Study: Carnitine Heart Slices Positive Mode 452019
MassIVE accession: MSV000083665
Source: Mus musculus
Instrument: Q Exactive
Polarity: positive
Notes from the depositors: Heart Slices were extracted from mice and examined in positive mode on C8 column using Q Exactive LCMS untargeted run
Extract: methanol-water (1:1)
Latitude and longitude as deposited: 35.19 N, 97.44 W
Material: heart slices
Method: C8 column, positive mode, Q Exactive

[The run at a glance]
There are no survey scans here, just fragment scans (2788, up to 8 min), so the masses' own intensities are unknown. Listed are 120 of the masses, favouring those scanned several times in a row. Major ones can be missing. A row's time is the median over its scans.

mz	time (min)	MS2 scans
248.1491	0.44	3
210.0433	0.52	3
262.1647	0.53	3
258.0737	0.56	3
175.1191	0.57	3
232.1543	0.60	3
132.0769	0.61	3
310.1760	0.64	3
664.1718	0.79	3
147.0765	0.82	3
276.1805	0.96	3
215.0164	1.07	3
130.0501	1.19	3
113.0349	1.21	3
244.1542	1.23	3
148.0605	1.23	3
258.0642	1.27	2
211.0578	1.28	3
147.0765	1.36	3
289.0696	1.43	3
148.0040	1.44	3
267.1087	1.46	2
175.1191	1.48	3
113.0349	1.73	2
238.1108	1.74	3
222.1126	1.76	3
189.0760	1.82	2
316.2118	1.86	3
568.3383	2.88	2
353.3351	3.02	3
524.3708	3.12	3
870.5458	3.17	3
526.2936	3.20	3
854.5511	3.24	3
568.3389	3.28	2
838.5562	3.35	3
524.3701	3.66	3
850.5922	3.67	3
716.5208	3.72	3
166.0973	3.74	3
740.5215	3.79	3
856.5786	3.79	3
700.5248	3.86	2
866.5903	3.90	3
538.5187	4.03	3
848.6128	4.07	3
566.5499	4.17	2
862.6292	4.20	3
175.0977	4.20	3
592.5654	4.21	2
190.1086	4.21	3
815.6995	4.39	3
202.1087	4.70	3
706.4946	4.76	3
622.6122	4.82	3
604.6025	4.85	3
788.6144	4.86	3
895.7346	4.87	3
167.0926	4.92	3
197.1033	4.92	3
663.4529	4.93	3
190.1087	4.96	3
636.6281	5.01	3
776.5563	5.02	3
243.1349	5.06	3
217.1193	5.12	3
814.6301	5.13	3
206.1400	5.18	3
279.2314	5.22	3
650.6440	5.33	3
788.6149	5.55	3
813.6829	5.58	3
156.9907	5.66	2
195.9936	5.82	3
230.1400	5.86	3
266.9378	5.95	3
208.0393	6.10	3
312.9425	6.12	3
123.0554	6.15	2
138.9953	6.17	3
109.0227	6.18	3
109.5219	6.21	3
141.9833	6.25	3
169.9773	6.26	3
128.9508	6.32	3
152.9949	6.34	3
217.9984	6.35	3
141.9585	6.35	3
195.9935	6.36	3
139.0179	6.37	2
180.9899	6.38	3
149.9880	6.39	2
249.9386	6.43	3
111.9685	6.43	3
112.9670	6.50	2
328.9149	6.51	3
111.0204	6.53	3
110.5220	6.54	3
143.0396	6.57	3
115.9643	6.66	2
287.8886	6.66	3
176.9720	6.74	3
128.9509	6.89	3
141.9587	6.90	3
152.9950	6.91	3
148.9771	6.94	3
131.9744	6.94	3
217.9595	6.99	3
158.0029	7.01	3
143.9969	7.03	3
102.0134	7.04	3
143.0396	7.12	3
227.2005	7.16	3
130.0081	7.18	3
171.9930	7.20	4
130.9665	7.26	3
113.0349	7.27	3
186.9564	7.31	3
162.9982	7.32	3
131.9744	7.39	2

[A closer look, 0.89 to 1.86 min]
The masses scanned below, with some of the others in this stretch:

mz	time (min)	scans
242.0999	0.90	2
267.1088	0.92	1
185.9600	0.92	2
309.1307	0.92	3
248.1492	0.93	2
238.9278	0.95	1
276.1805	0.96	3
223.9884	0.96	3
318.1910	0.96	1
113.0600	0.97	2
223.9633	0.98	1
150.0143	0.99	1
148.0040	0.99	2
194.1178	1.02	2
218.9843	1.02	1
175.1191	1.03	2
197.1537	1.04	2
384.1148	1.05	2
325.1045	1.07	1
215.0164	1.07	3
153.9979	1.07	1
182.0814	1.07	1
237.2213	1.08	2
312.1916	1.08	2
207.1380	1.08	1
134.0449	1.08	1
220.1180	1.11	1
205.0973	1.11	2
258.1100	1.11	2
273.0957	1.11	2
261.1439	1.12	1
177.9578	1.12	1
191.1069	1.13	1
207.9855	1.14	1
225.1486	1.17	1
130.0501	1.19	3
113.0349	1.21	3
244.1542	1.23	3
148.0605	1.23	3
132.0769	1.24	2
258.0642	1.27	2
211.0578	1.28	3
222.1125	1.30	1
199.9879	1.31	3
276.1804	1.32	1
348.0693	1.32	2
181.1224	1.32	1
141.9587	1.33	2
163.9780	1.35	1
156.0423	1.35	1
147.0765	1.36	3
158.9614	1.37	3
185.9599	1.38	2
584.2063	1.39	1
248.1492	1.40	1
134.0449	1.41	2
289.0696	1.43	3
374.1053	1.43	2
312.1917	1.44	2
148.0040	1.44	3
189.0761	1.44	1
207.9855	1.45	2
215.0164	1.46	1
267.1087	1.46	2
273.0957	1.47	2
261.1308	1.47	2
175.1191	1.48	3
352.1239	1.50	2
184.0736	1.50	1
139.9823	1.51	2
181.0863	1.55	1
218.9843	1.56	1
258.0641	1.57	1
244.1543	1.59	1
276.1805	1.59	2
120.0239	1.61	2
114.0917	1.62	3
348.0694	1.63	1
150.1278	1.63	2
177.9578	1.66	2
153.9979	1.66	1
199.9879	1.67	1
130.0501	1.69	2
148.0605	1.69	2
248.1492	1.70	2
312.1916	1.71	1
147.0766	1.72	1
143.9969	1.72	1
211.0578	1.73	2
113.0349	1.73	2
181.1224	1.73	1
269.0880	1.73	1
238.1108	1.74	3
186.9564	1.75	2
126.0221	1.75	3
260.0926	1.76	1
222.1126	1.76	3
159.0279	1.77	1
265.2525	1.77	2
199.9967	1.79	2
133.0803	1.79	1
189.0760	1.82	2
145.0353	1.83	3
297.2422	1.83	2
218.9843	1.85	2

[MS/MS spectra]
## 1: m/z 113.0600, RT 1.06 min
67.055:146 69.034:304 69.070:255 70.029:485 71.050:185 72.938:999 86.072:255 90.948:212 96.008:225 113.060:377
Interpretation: Ion formula probably C6H9O2+. Possibly formed in the source.

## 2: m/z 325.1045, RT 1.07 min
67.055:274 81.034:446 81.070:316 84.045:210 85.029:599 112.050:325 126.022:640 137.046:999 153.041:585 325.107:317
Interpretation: Low-mass fragments fit 112.050 C4H6N3O+, 85.029 C4H5O2+, 84.045 C4H6NO+, 81.070 C6H9+, 81.034 C5H5O+, 67.055 C5H7+. Commonly read as 84.045 (glutamate or glutamine fragment), though other structures fit.

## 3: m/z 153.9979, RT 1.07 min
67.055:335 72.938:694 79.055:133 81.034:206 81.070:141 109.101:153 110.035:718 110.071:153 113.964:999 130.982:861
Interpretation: Reads as inorganic or metal-containing ion. This scan alone may not settle the call. Estimated probability 0.78.

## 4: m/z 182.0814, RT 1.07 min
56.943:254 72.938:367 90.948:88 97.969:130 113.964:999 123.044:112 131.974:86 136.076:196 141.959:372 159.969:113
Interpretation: Ion formula C9H12NO3+; adduct and structure open. Some main peaks are unassigned, so the spectrum may be mixed.

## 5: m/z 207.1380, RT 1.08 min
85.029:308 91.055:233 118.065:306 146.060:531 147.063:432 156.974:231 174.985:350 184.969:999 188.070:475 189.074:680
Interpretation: Ion formula probably C13H19O2+. This ion alone may not settle the call. Some main peaks are unassigned, so the spectrum may be mixed.

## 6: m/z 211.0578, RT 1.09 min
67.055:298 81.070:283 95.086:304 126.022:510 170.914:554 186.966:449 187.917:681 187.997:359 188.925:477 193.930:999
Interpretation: Low-mass fragments fit 81.070 C6H9+, 67.055 C5H7+.

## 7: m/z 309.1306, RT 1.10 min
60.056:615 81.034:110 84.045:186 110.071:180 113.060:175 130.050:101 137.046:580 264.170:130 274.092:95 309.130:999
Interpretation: Ion formula probably C14H22NaO6+. This ion alone may not settle the call. Estimated probability 0.77.
Annotated peaks: 309.130 C14H22NaO6+ (precursor); 137.046 C4H9O5+ (C10H13NaO lost); 113.060 C6H9O2+ (C8H13NaO4 lost); 81.034 C5H5O+

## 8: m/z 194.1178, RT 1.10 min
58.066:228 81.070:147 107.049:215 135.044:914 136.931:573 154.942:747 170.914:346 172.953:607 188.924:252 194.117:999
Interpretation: Likely formula C11H15NO2 ([M+H]+, ion C11H16NO2+).

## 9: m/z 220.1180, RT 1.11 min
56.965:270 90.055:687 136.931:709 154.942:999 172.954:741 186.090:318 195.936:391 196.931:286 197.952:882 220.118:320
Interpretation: Likely pantothenic acid, CC(C)(CO)C(O)C(=O)NCCC(=O)O (C9H17NO5, [M+H]+). Some main peaks are unassigned, so the spectrum may be mixed.

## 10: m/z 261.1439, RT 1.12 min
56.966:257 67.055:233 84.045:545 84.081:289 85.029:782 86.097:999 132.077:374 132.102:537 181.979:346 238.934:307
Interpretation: Ion formula probably C11H21N2O5+. Estimated probability 0.54. Class: Carboxylic acids and derivatives.
Chance of each structure for C11H20N2O5 [M+H]+: 0.34 gamma-Glu-Ile, CCC(C)C(NC(=O)CCC(N)C(=O)O)C(=O)O; 0.05 2-[[(4S)-4-amino-4-carboxybutanoyl]amino]hexanoic acid, CCCCC(NC(=O)CCC(N)C(=O)O)C(=O)O; 0.05 gamma-Glutamylleucine, CC(C)CC(NC(=O)CCC(N)C(=O)O)C(=O)O; 0.56 other
Annotated peaks: 132.102 C6H14NO2+ (C5H7NO3 lost); 86.097 C5H12N+ (C6H9NO5 lost); 85.029 C4H5O2+ (C7H16N2O3 lost); 84.081 C5H10N+ (C6H11NO5 lost); 84.045 C4H6NO+ (C7H15NO4 lost); 67.055 C5H7+ (C6H14N2O5 lost)

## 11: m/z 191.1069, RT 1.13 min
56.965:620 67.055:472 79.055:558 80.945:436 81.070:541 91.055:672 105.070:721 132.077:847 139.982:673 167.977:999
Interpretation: Low-mass fragments fit 105.070 C8H9+, 91.055 C7H7+, 81.070 C6H9+, 79.055 C6H7+, 67.055 C5H7+. Commonly read as 91.055 (benzyl or tropylium), though other structures fit.

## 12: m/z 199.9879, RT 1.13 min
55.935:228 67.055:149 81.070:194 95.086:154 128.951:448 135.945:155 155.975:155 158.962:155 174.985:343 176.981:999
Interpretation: Reads as inorganic or metal-containing ion. Estimated probability 0.80.

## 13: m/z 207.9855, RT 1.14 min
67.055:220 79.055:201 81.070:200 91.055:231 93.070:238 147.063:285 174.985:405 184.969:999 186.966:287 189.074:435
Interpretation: No confident match or formula.

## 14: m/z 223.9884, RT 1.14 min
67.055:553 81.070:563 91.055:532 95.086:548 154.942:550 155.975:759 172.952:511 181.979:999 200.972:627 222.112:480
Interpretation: Reads as inorganic or metal-containing ion. This scan alone may not settle the call. Estimated probability 0.78.

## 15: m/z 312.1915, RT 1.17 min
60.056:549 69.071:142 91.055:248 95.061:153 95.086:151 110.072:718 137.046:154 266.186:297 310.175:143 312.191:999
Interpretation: Likely formula C15H25N3O4 ([M+H]+, ion C15H26N3O4+). Estimated probability 0.80.
Chance of each structure for C15H25N3O4 [M+H]+: 0.07 O=C(CCCCCCCCO)NC(Cc1cnc[nH]1)C(=O)O (in silico); 0.06 CCCCCCCC(O)C(=O)NC(Cc1cnc[nH]1)C(=O)O (in silico); 0.87 other
Annotated peaks: 312.191 C15H26N3O4+ (precursor); 266.186 C14H24N3O2+ (CH2O2 lost); 110.072 C5H8N3+; 95.086 C7H11+; 95.061 C5H7N2+; 91.055 C7H7+; 69.071 C5H9+

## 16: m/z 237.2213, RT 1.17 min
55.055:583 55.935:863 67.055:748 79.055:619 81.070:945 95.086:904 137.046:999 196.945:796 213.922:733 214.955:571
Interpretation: Ion formula probably C16H29O+. Some main peaks are unassigned, so the spectrum may be mixed.

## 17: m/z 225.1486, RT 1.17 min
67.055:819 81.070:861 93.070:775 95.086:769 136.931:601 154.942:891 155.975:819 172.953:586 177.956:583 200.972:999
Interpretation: Ion formula probably C13H21O3+. Estimated probability 0.85.
Annotated peaks: 95.086 C7H11+ (C6H10O3 lost); 93.070 C7H9+ (C6H12O3 lost); 81.070 C6H9+ (C7H12O3 lost); 67.055 C5H7+ (C8H14O3 lost)

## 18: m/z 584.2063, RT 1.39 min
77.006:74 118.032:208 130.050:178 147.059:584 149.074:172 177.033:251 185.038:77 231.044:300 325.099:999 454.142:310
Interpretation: Likely formula C21H37N5O10S2 ([M+H]+, ion C21H38N5O10S2+). Estimated probability 0.89.
Chance of each structure for C21H37N5O10S2 [M+H]+: 0.23 CC(C)(CO)C(O)C(=O)NCCC(=O)NCCSSCC(NC(=O)CCC(N)C(=O)O)C(=O)NCC(=O)O (in silico); 0.77 other
Annotated peaks: 185.038 C7H9N2O2S+; 149.074 C5H13N2OS+; 147.059 C5H11N2OS+; 130.050 C5H8NO3+; 118.032 C4H8NOS+; 77.006 C2H5OS+

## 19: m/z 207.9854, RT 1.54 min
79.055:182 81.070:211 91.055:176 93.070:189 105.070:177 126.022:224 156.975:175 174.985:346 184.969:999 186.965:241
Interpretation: No confident match or formula.

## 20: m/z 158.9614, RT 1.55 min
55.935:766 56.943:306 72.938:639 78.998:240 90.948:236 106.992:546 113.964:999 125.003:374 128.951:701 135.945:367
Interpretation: Reads as salt cluster ion. Estimated probability 0.80.

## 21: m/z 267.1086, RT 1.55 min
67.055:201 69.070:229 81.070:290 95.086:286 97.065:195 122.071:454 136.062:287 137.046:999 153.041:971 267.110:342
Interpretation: Likely formula C11H14N4O4 ([M+H]+, ion C11H15N4O4+). Estimated probability 0.74.
Annotated peaks: 267.110 C11H15N4O4+ (precursor); 153.041 C5H5N4O2+ (C6H10O2 lost); 137.046 C5H5N4O+ (C6H10O3 lost); 136.062 C4H10NO4+ (C7H5N3 lost); 122.071 C6H8N3+ (C5H7NO4 lost); 97.065 C6H9O+ (C5H6N4O3 lost); 95.086 C7H11+ (C4H4N4O4 lost); 81.070 C6H9+ (C5H6N4O4 lost); 69.070 C5H9+ (C6H6N4O4 lost); 67.055 C5H7+

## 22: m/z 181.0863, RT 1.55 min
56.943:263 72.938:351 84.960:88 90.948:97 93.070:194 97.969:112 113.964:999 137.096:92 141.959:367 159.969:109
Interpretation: Ion formula probably C10H13O3+. Some main peaks are unassigned, so the spectrum may be mixed.

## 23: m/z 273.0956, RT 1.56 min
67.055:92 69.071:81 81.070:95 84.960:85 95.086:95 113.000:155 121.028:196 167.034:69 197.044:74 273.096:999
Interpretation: Low-mass fragments fit 95.086 C7H11+, 81.070 C6H9+, 69.071 C5H9+, 67.055 C5H7+.

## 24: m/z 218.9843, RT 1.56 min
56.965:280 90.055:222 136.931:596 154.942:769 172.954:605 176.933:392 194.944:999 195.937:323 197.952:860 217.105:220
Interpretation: Reads as inorganic or metal-containing ion. Estimated probability 0.80.

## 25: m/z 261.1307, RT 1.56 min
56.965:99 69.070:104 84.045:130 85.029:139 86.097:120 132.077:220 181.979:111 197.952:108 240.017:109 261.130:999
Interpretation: Low-mass fragments fit 86.097 C5H12N+, 84.045 C4H6NO+, 69.070 C5H9+. Commonly read as 86.097 (leucine or isoleucine immonium), 84.045 (glutamate or glutamine fragment), though other structures fit.

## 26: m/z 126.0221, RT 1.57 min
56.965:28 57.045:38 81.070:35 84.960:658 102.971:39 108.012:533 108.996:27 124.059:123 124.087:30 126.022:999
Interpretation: Ion formula C2H8NO3S+; adduct and structure open.

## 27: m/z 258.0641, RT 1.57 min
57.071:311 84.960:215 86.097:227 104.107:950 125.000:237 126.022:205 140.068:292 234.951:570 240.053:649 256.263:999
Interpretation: Mass differences fit C5H8O4 to 126.022. Low-mass fragments fit 104.107 C5H14NO+, 86.097 C5H12N+, 57.071 C4H9+. Commonly read as 104.107 (choline), though other structures fit.

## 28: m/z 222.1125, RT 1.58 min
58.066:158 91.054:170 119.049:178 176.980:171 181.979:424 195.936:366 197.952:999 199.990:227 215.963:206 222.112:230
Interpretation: Ion formula C12H16NO3+; adduct and structure open. This scan alone may not settle the call. Some main peaks are unassigned, so the spectrum may be mixed.

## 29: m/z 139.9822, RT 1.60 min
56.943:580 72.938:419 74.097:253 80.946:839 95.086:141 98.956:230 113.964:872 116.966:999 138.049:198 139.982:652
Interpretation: Reads as inorganic or metal-containing ion. Estimated probability 0.80.

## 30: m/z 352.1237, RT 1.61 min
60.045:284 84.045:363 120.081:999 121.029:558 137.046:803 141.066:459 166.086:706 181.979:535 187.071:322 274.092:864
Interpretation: Ion formula probably C13H22NO10+. Estimated probability 0.69.
Chance of each structure for C13H21NO10 [M+H]+: 0.30 N-Acetyl-9-O-acetylneuraminic acid, CC(=O)NC1C(O)CC(O)(C(=O)O)OC1C(O)C(O)COC(C)=O; 0.08 CC(=O)NC1C(OC(C)=O)CC(O)(C(=O)O)OC1C(O)C(O)CO; 0.06 7-O-Acetyl-N-acetylneuraminic acid, CC(=O)NC1C(O)CC(O)(C(=O)O)OC1C(OC(C)=O)C(O)CO; 0.04 CC(=O)NC1C(O)CC(O)(C(=O)O)OC1C(O)C(CO)OC(C)=O; 0.04 CC(=O)NC1C(O)CC(OC(C)=O)(C(=O)O)OC1C(O)C(O)CO; 0.48 other
Annotated peaks: 274.092 C11H16NO7+ (C2H6O3 lost); 166.086 C9H12NO2+ (C4H10O8 lost); 137.046 C4H9O5+; 121.029 C7H5O2+; 120.081 C8H10N+; 84.045 C4H6NO+; 60.045 C2H6NO+

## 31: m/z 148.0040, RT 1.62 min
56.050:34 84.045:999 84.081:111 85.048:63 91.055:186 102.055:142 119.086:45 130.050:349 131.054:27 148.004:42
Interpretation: Ion formula probably C2H7NNaO3S+. This spectrum alone may not be enough to confirm it. Some main peaks are unassigned, so the spectrum may be mixed.

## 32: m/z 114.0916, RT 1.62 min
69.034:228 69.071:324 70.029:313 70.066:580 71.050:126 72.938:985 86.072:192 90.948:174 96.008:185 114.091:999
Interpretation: Likely formula C6H11NO ([M+H]+, ion C6H12NO+). Estimated probability 0.82.
Chance of each structure: 0.27 Caprolactam, OC1=NCCCCC1 as [M+H]+; 0.04 Aminocaproic acid, NCCCCCC(=O)O as [M+H-H2O]+; 0.69 other
Annotated peaks: 114.091 C6H12NO+ (precursor); 71.050 C4H7O+ (C2H5N lost); 70.066 C4H8N+ (C2H4O lost); 70.029 C3H4NO+ (C3H8 lost); 69.071 C5H9+ (CH3NO lost); 69.034 C4H5O+ (C2H7N lost)

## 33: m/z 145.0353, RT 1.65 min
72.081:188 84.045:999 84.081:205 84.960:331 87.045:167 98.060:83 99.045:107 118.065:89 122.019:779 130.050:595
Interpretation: Unknown.

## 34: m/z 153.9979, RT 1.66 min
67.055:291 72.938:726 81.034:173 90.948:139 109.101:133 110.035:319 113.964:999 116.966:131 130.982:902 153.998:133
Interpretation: Unknown.

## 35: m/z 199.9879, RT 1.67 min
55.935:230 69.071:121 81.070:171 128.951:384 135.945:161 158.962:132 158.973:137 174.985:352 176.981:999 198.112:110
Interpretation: Reads as inorganic or metal-containing ion. Estimated probability 0.80.

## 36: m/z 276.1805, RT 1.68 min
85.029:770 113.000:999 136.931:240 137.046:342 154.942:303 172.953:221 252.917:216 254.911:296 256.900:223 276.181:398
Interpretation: Ion formula probably C13H26NO5+. This scan alone may not settle the call. Some main peaks are unassigned, so the spectrum may be mixed.

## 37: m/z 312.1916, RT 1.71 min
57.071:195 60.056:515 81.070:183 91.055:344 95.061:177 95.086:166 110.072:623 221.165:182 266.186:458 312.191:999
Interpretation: Likely formula C15H25N3O4 ([M+H]+, ion C15H26N3O4+). Estimated probability 0.81.
Chance of each structure for C15H25N3O4 [M+H]+: 0.07 O=C(CCCCCCCCO)NC(Cc1cnc[nH]1)C(=O)O (in silico); 0.06 CCCCCCCC(O)C(=O)NC(Cc1cnc[nH]1)C(=O)O (in silico); 0.87 other
Annotated peaks: 312.191 C15H26N3O4+ (precursor); 221.165 C13H21N2O+ (C2H5NO3 lost); 110.072 C5H8N3+; 95.086 C7H11+; 95.061 C5H7N2+; 91.055 C7H7+; 81.070 C6H9+; 57.071 C4H9+

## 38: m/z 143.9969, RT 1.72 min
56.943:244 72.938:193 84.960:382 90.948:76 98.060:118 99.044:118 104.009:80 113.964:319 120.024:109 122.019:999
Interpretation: Reads as inorganic or metal-containing ion. This scan alone may not settle the call. Estimated probability 0.78.

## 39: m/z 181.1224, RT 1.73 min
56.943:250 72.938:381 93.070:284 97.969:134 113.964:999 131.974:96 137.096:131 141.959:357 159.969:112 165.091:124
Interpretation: Ion formula probably C11H17O2+. This spectrum alone may not be enough to confirm it. Some main peaks are unassigned, so the spectrum may be mixed.

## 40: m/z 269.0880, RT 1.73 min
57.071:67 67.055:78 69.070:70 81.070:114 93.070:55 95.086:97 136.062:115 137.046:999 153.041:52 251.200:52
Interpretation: Likely Inosine, O=c1nc[nH]c2c1ncn2C1OC(CO)C(O)C1O (C10H12N4O5, [M+H]+). Estimated probability 0.73.
Chance of each structure for C10H12N4O5 [M+H]+: 0.73 Inosine, O=c1nc[nH]c2c1ncn2C1OC(CO)C(O)C1O; 0.06 Allopurinol riboside, OCC1OC(n2ncc3c(O)ncnc32)C(O)C1O; 0.21 other
Annotated peaks: 153.041 C5H5N4O2+ (C5H8O3 lost); 137.046 C5H5N4O+ (piece *n1cnc2c(=O)nc[nH]c21); 136.062 C4H10NO4+ (C6H3N3O lost); 95.086 C7H11+ (C3H2N4O5 lost); 93.070 C7H9+ (C3H4N4O5 lost); 81.070 C6H9+ (C4H4N4O5 lost); 69.070 C5H9+; 67.055 C5H7+; 57.071 C4H9+

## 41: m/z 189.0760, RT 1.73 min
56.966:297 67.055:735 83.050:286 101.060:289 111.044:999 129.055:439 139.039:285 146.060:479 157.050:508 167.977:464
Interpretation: Mass differences fit CH4O to 157.050, C2H4O2 to 129.055. Low-mass fragments fit 111.044 C6H7O2+, 101.060 C5H9O2+, 83.050 C5H7O+, 67.055 C5H7+.

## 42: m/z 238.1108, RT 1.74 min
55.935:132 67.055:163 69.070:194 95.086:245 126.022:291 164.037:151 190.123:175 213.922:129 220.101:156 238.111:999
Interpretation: Ion formula probably C9H20NO4S+. This spectrum alone may not be enough to confirm it. Estimated probability 0.79.
Annotated peaks: 238.111 C9H20NO4S+ (precursor); 220.101 C9H18NO3S+ (H2O lost); 164.037 C5H10NO3S+ (C4H10O lost); 126.022 C2H8NO3S+ (C7H12O lost); 95.086 C7H11+; 69.070 C5H9+ (C4H11NO4S lost); 67.055 C5H7+

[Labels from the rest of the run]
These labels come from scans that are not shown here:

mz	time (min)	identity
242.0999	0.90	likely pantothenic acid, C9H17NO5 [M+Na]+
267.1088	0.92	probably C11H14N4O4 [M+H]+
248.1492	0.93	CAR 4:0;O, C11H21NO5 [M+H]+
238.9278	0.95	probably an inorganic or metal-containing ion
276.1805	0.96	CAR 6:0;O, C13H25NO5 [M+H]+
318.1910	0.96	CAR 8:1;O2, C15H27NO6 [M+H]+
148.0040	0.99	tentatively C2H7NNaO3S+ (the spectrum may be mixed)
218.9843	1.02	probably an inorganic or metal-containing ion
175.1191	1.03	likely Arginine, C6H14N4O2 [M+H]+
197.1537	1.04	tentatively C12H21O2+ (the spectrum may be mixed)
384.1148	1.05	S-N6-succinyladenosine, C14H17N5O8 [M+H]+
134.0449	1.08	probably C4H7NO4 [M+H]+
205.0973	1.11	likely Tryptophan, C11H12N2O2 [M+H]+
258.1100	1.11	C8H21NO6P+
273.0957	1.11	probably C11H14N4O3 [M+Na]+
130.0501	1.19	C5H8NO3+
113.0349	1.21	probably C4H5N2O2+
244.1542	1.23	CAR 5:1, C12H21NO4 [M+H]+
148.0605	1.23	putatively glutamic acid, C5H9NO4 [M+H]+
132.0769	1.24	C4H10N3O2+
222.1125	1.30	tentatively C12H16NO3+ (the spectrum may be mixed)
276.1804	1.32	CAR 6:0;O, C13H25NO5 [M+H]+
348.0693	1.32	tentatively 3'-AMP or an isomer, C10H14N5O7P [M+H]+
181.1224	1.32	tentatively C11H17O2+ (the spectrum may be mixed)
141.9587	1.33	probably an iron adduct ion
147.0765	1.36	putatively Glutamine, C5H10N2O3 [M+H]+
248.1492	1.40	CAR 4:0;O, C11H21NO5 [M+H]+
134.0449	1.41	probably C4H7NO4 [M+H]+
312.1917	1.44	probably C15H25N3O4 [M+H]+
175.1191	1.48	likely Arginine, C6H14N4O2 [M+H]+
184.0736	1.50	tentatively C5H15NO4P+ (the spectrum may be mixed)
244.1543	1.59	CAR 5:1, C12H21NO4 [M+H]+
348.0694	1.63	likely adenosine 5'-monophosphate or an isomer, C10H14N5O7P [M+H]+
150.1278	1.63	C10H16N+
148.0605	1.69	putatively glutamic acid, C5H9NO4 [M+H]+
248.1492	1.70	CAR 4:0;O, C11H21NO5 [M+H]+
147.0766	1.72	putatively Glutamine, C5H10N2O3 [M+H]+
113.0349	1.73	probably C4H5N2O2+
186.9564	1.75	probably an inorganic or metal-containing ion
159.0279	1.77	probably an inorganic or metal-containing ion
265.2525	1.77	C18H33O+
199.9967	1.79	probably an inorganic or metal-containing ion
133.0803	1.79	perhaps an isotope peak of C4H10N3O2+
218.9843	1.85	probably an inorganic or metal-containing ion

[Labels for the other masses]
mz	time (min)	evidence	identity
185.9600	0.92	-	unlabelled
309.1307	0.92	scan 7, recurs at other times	tentatively C14H22NaO6+ (perhaps background, or a peak's tail)
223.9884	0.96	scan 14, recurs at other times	probably an inorganic or metal-containing ion (perhaps background, or a peak's tail)
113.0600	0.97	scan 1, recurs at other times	tentatively C6H9O2+ (perhaps background, or a peak's tail)
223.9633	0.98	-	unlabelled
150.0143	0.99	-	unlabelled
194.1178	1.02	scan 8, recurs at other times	probably C11H15NO2 [M+H]+ (perhaps background, or a peak's tail)
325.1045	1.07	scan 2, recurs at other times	unlabelled (perhaps background, or a peak's tail)
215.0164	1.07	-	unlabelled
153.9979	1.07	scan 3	probably an inorganic or metal-containing ion
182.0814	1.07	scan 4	probably C9H12NO3+ (the spectrum may be mixed)
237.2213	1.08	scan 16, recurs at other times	tentatively C16H29O+ (the spectrum may be mixed) (perhaps background, or a peak's tail)
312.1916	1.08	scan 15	probably C15H25N3O4 [M+H]+
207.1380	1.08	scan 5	tentatively C13H19O2+ (the spectrum may be mixed)
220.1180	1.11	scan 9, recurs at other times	likely pantothenic acid, C9H17NO5 [M+H]+ (the spectrum may be mixed) (perhaps background, or a peak's tail)
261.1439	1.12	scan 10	tentatively C11H21N2O5+
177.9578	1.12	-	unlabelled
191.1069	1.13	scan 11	unlabelled
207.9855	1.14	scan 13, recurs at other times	unlabelled (perhaps background, or a peak's tail)
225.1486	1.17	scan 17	tentatively C13H21O3+
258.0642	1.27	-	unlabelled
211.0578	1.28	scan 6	unlabelled
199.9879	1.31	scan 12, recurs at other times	probably an inorganic or metal-containing ion (perhaps background, or a peak's tail)
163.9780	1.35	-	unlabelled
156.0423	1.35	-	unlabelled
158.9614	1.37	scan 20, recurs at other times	probably a salt cluster ion (perhaps background, or a peak's tail)
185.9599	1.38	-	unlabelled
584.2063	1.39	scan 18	probably C21H37N5O10S2 [M+H]+
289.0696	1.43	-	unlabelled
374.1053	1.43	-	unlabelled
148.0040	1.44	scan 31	tentatively C2H7NNaO3S+ (the spectrum may be mixed)
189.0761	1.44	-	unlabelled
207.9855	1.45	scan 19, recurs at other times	unlabelled (perhaps background, or a peak's tail)
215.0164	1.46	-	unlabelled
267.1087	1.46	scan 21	probably C11H14N4O4 [M+H]+
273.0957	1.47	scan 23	unlabelled
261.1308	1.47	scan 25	unlabelled
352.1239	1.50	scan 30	tentatively C13H22NO10+
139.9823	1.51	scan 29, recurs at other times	probably an inorganic or metal-containing ion (perhaps background, or a peak's tail)
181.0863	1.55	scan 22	tentatively C10H13O3+ (the spectrum may be mixed)
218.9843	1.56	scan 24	probably an inorganic or metal-containing ion
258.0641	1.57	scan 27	unlabelled
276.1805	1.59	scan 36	tentatively C13H26NO5+ (the spectrum may be mixed)
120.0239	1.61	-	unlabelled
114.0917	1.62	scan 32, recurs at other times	probably C6H11NO [M+H]+ (perhaps background, or a peak's tail)
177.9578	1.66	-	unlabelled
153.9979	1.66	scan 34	unlabelled
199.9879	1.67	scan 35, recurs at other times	probably an inorganic or metal-containing ion (perhaps background, or a peak's tail)
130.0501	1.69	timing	probably [M+H-NH3]+ of the molecule that gives 147.0766 (putatively Glutamine)
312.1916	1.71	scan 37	probably C15H25N3O4 [M+H]+
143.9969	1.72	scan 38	probably an inorganic or metal-containing ion
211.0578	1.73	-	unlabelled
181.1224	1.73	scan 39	tentatively C11H17O2+ (the spectrum may be mixed)
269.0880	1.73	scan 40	likely Inosine, C10H12N4O5 [M+H]+
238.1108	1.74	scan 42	tentatively C9H20NO4S+
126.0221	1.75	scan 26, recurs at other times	probably C2H8NO3S+ (perhaps background, or a peak's tail)
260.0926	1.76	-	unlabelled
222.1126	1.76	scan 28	probably C12H16NO3+ (the spectrum may be mixed)
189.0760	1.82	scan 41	unlabelled
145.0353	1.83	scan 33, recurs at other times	unlabelled (perhaps background, or a peak's tail)
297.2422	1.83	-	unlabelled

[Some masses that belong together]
- At 1.72 min, 2 masses probably come from one molecule, putatively Glutamine (C5H10N2O3): 147.0766 [M+H]+ and 130.0501 [M+H-NH3]+.